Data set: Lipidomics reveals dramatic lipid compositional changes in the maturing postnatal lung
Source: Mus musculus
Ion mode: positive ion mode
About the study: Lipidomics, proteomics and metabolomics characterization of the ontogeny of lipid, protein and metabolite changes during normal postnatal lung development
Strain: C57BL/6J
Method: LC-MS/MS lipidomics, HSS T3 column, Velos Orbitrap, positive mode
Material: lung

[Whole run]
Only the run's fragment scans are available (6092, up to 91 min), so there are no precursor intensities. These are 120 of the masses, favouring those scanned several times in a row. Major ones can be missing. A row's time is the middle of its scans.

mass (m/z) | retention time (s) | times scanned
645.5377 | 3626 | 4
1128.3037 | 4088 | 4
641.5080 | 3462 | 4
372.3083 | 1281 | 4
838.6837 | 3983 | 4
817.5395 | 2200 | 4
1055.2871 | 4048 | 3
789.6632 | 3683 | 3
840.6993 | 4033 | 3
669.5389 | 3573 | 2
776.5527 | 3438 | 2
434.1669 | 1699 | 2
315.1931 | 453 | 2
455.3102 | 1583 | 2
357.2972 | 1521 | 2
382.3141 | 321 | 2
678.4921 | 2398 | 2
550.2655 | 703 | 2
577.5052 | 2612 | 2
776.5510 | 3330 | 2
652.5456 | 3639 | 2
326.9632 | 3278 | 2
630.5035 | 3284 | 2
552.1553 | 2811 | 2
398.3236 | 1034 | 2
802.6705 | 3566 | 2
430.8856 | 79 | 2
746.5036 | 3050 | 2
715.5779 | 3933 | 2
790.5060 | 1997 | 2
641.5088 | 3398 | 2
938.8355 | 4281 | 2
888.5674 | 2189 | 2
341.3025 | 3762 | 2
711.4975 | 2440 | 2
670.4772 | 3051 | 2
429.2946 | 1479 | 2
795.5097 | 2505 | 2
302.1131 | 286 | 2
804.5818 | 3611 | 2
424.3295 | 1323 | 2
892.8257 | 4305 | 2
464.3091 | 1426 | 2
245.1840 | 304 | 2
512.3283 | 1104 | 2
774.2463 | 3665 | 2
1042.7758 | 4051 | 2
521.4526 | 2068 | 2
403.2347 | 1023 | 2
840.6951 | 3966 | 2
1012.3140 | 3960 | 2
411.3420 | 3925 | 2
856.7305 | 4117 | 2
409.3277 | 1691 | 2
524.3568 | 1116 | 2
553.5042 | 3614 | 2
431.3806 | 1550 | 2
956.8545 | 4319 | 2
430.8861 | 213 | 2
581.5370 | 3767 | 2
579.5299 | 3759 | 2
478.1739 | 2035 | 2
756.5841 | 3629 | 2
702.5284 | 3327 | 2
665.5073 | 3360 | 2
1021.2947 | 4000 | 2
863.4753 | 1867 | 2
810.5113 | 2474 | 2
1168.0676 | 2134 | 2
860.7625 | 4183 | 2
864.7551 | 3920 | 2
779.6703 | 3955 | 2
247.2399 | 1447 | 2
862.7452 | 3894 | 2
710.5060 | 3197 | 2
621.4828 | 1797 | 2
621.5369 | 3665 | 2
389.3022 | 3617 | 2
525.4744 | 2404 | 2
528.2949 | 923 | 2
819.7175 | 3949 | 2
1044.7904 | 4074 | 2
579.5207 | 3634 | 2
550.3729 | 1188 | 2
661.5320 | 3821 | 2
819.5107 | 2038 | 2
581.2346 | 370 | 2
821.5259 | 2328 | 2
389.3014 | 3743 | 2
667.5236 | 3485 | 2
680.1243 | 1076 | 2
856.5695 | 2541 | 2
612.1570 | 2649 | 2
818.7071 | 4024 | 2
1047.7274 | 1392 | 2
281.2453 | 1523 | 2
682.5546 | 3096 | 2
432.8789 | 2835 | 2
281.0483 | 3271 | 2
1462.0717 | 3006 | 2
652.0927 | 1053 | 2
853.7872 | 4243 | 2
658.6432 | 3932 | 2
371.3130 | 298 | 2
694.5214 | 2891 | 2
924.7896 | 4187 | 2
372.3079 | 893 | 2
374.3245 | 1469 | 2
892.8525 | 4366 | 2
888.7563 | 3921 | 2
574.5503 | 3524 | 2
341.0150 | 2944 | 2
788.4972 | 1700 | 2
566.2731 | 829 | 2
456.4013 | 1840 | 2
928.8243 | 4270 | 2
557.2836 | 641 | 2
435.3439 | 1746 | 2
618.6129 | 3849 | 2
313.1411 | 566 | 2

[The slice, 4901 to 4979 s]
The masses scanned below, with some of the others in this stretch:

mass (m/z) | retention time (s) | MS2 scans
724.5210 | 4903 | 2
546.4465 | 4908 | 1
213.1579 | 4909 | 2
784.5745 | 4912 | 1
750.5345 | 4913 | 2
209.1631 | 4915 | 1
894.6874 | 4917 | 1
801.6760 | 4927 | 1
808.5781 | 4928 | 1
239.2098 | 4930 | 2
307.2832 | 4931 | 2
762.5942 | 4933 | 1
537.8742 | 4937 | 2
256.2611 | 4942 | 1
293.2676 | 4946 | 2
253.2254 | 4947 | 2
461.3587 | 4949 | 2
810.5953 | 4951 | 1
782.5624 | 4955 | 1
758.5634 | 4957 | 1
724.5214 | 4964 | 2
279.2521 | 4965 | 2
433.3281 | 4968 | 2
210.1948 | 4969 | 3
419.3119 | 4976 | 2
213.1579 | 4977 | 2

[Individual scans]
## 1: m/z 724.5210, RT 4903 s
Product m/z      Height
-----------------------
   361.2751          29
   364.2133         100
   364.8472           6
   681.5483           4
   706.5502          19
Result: Composition C41H75NO7P+; not identified further. This scan alone may not settle the call.
Peak assignments: 364.2133 C21H33O3P+• | 361.2751 C26H35N+•

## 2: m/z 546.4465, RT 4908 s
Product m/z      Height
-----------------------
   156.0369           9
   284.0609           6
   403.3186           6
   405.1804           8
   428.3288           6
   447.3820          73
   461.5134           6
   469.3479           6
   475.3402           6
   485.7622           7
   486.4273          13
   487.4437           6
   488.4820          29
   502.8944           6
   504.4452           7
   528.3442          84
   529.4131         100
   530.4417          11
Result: Tentative composition C34H60NO4+. This scan alone may not settle the call.

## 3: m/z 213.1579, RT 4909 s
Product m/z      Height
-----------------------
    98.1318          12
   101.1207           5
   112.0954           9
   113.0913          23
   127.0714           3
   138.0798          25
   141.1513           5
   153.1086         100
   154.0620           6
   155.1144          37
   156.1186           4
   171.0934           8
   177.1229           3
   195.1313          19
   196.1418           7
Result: Tentative composition C11H21N2O2+. Some main peaks are unassigned, so the spectrum may be mixed.

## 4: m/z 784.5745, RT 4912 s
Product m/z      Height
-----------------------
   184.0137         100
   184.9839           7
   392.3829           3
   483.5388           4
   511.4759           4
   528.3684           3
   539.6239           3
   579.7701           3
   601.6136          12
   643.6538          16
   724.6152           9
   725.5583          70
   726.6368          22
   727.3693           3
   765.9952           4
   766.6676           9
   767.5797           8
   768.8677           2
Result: Tentative composition C42H84NNaO8P+. This ion alone may not settle the call.

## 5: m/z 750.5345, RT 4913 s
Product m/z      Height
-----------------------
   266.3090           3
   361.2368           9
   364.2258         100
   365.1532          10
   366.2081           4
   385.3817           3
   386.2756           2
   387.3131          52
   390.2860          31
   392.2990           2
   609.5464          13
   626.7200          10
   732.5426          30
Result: Composition C43H77NO7P+; not identified further. Likely class: Glycerophospholipids. This scan alone may not settle the call.
Peak assignments: 364.2258 C24H30NO2+ | 361.2368 C22H33O4+

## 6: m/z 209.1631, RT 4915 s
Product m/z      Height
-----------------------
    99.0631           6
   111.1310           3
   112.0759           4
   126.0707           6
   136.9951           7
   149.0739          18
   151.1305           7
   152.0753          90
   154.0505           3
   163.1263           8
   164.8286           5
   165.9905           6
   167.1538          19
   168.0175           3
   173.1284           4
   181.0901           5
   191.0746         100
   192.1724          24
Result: Composition C12H21N2O+; not identified further. This scan alone may not settle the call. Some main peaks are unassigned, so the spectrum may be mixed.

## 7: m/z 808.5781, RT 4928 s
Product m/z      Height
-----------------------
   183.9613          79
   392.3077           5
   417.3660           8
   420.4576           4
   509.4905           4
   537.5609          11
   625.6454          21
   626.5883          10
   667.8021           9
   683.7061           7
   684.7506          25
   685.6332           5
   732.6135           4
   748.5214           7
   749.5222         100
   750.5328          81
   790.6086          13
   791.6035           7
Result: Tentative composition C44H84NNaO8P+. This ion alone may not settle the call. Some main peaks are unassigned, so the spectrum may be mixed.

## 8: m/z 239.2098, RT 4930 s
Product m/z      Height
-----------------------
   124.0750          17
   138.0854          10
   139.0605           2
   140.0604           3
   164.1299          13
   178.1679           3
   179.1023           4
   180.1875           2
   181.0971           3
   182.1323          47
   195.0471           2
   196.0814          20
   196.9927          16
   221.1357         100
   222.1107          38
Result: Composition C14H27N2O+; not identified further. This scan alone may not settle the call. Some main peaks are unassigned, so the spectrum may be mixed.

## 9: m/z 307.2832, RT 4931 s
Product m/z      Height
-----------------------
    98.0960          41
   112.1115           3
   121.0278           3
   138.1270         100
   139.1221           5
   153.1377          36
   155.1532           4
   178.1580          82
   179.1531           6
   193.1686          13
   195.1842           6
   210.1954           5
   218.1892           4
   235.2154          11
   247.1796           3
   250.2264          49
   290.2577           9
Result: Likely formula C18H34N4 ([M+H]+, ion C18H35N4+).
Peak assignments: 290.2577 C18H32N3+ | 250.2264 C15H28N3+ | 235.2154 C15H27N2+ | 218.1892 C15H24N+ | 210.1954 C12H24N3+ | 195.1842 C12H23N2+ | 193.1686 C12H21N2+ | 179.1531 C11H19N2+ | 178.1580 C12H20N+ | 153.1377 C9H17N2+ | 139.1221 C8H15N2+ | 138.1270 C9H16N+ | 98.0960 C6H12N+
Ranked candidates for C18H34N4 [M+H]+: CC1(C)CC(=NN=C2CC(C)(C)NC(C)(C)C2)CC(C)(C)N1, p=22% | CCC1CC(=NN=C2CC(C)(C)NC(C)(C)C2)CC(C)(C)N1, p=9% | not listed, p=69%

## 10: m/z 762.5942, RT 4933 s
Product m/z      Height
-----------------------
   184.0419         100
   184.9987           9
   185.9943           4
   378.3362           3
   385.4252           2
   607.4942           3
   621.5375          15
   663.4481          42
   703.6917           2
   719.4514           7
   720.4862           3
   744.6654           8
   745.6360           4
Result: Tentative composition C42H85NO8P+.
Peak assignments: 185.9943 C6H5NO4P+ | 184.9987 C7H6O4P+

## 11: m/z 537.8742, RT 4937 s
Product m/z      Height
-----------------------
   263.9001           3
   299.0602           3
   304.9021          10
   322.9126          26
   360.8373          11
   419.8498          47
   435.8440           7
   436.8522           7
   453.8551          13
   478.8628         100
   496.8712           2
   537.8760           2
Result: Reads as inorganic or metal-containing ion.

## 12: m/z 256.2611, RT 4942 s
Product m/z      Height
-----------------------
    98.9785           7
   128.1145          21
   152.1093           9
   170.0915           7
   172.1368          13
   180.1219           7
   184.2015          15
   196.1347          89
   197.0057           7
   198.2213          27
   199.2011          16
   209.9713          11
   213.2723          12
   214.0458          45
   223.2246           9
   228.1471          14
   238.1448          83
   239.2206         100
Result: Tentative composition C16H34NO+. Some main peaks are unassigned, so the spectrum may be mixed.

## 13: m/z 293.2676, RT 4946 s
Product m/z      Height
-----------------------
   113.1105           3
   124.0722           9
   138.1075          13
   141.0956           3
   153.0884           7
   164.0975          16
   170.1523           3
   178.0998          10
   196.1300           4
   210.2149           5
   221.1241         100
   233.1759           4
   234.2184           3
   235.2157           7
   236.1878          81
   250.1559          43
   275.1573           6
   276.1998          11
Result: Composition C17H33N4+; not identified further. This scan alone may not settle the call. Some main peaks are unassigned, so the spectrum may be mixed.

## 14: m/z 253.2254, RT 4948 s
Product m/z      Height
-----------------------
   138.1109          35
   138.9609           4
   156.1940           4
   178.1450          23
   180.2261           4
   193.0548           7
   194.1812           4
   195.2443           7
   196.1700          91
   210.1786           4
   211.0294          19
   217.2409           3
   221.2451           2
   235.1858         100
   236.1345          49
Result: Composition C15H29N2O+; not identified further. This scan alone may not settle the call. Some main peaks are unassigned, so the spectrum may be mixed.

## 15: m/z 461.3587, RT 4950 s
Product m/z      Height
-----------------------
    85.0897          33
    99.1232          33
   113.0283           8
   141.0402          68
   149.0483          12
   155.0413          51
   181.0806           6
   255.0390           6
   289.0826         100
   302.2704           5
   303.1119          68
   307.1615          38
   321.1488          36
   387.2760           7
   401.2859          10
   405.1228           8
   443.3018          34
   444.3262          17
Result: Tentative composition C29H49O4+. This scan alone may not settle the call. Some main peaks are unassigned, so the spectrum may be mixed.

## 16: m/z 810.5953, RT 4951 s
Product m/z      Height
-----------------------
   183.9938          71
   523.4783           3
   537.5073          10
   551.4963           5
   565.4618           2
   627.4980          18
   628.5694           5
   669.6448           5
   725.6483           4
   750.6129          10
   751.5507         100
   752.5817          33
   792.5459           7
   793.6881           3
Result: Composition C46H85NO8P+; not identified further.

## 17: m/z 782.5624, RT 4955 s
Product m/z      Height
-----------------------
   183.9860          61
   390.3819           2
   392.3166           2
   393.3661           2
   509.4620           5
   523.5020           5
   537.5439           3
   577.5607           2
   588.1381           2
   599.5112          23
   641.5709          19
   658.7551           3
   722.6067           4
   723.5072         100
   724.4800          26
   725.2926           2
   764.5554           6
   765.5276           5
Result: Tentative composition C44H81NO8P+. Some main peaks are unassigned, so the spectrum may be mixed.

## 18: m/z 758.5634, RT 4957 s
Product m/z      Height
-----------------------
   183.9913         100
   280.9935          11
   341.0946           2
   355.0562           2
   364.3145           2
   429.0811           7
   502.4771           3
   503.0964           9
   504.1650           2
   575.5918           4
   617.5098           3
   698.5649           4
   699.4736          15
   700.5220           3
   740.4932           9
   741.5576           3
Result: Tentative composition C42H81NO8P+.
Peak assignments: 183.9913 C7H5O4P+•

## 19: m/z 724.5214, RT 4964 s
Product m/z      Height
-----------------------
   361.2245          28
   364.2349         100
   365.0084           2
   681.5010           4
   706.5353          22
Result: Composition C41H75NO7P+; not identified further. Likely class: Glycerophospholipids. This scan alone may not settle the call.

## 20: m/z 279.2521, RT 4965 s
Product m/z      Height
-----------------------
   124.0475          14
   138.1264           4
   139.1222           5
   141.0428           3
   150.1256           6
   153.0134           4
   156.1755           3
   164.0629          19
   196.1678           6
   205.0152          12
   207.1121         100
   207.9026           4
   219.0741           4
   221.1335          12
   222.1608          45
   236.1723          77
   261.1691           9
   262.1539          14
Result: Tentative composition C16H31N4+. This scan alone may not settle the call. Some main peaks are unassigned, so the spectrum may be mixed.

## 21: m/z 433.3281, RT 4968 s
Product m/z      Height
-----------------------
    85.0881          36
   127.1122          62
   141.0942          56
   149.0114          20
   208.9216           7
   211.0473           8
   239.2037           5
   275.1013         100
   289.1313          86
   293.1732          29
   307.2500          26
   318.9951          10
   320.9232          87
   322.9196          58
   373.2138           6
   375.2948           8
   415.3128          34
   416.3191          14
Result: Tentative composition C27H45O4+. Some main peaks are unassigned, so the spectrum may be mixed.

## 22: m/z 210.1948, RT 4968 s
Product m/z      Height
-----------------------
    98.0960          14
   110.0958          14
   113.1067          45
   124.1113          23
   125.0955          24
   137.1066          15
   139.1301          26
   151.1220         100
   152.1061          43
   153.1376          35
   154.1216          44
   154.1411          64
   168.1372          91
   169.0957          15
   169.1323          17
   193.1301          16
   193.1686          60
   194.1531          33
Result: Composition C12H24N3+; not identified further. This scan alone may not settle the call. Some main peaks are unassigned, so the spectrum may be mixed.

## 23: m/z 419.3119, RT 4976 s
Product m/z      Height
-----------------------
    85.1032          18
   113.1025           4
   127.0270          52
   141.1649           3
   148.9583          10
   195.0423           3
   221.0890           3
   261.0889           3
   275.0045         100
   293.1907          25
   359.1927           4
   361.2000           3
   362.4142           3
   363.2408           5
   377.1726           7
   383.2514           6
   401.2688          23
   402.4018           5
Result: Tentative composition C26H43O4+. Some main peaks are unassigned, so the spectrum may be mixed.

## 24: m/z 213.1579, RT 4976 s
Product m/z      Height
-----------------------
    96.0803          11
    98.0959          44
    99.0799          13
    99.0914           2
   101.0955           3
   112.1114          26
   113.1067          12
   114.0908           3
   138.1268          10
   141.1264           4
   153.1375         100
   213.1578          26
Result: Likely formula C11H20N2O2 ([M+H]+, ion C11H21N2O2+).
Peak assignments: 213.1578 C11H21N2O2+ precursor | 153.1375 C9H17N2+ | 141.1264 C9H17O+ | 138.1268 C9H16N+ | 113.1067 C6H13N2+ | 112.1114 C7H14N+ | 99.0799 C6H11O+ | 98.0959 C6H12N+ | 96.0803 C6H10N+

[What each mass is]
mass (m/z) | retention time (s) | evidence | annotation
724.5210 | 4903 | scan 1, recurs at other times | probably C41H75NO7P+ (perhaps background, or a peak's tail)
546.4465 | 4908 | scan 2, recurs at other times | tentatively C34H60NO4+ (perhaps background, or a peak's tail)
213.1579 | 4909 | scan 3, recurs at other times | tentatively C11H21N2O2+ (the spectrum may be mixed) (perhaps background, or a peak's tail)
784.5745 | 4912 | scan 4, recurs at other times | tentatively C42H84NNaO8P+ (perhaps background, or a peak's tail)
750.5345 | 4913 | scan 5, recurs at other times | probably C43H77NO7P+ (perhaps background, or a peak's tail)
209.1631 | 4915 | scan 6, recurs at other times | probably C12H21N2O+ (the spectrum may be mixed) (perhaps background, or a peak's tail)
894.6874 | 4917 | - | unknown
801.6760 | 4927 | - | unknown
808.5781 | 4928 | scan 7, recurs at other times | tentatively C44H84NNaO8P+ (the spectrum may be mixed) (perhaps background, or a peak's tail)
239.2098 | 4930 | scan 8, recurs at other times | probably C14H27N2O+ (the spectrum may be mixed) (perhaps background, or a peak's tail)
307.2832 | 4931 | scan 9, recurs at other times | probably C18H34N4 [M+H]+ (perhaps background, or a peak's tail)
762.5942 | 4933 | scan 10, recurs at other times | tentatively C42H85NO8P+ (perhaps background, or a peak's tail)
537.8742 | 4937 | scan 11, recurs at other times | probably an inorganic or metal-containing ion (perhaps background, or a peak's tail)
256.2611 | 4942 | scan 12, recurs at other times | tentatively C16H34NO+ (the spectrum may be mixed) (perhaps background, or a peak's tail)
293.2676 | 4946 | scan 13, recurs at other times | probably C17H33N4+ (the spectrum may be mixed) (perhaps background, or a peak's tail)
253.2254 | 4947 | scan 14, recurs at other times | probably C15H29N2O+ (the spectrum may be mixed) (perhaps background, or a peak's tail)
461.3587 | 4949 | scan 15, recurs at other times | tentatively C29H49O4+ (the spectrum may be mixed) (perhaps background, or a peak's tail)
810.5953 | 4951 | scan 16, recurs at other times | probably C46H85NO8P+ (perhaps background, or a peak's tail)
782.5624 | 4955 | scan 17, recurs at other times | tentatively C44H81NO8P+ (the spectrum may be mixed) (perhaps background, or a peak's tail)
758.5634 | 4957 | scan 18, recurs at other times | tentatively C42H81NO8P+ (perhaps background, or a peak's tail)
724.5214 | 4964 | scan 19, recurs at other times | probably C41H75NO7P+ (perhaps background, or a peak's tail)
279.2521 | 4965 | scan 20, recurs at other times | tentatively C16H31N4+ (the spectrum may be mixed) (perhaps background, or a peak's tail)
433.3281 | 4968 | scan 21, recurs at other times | tentatively C27H45O4+ (the spectrum may be mixed) (perhaps background, or a peak's tail)
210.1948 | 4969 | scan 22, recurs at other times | probably C12H24N3+ (the spectrum may be mixed) (perhaps background, or a peak's tail)
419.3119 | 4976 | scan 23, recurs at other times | tentatively C26H43O4+ (the spectrum may be mixed) (perhaps background, or a peak's tail)
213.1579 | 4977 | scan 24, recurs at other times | probably C11H20N2O2 [M+H]+ (perhaps background, or a peak's tail)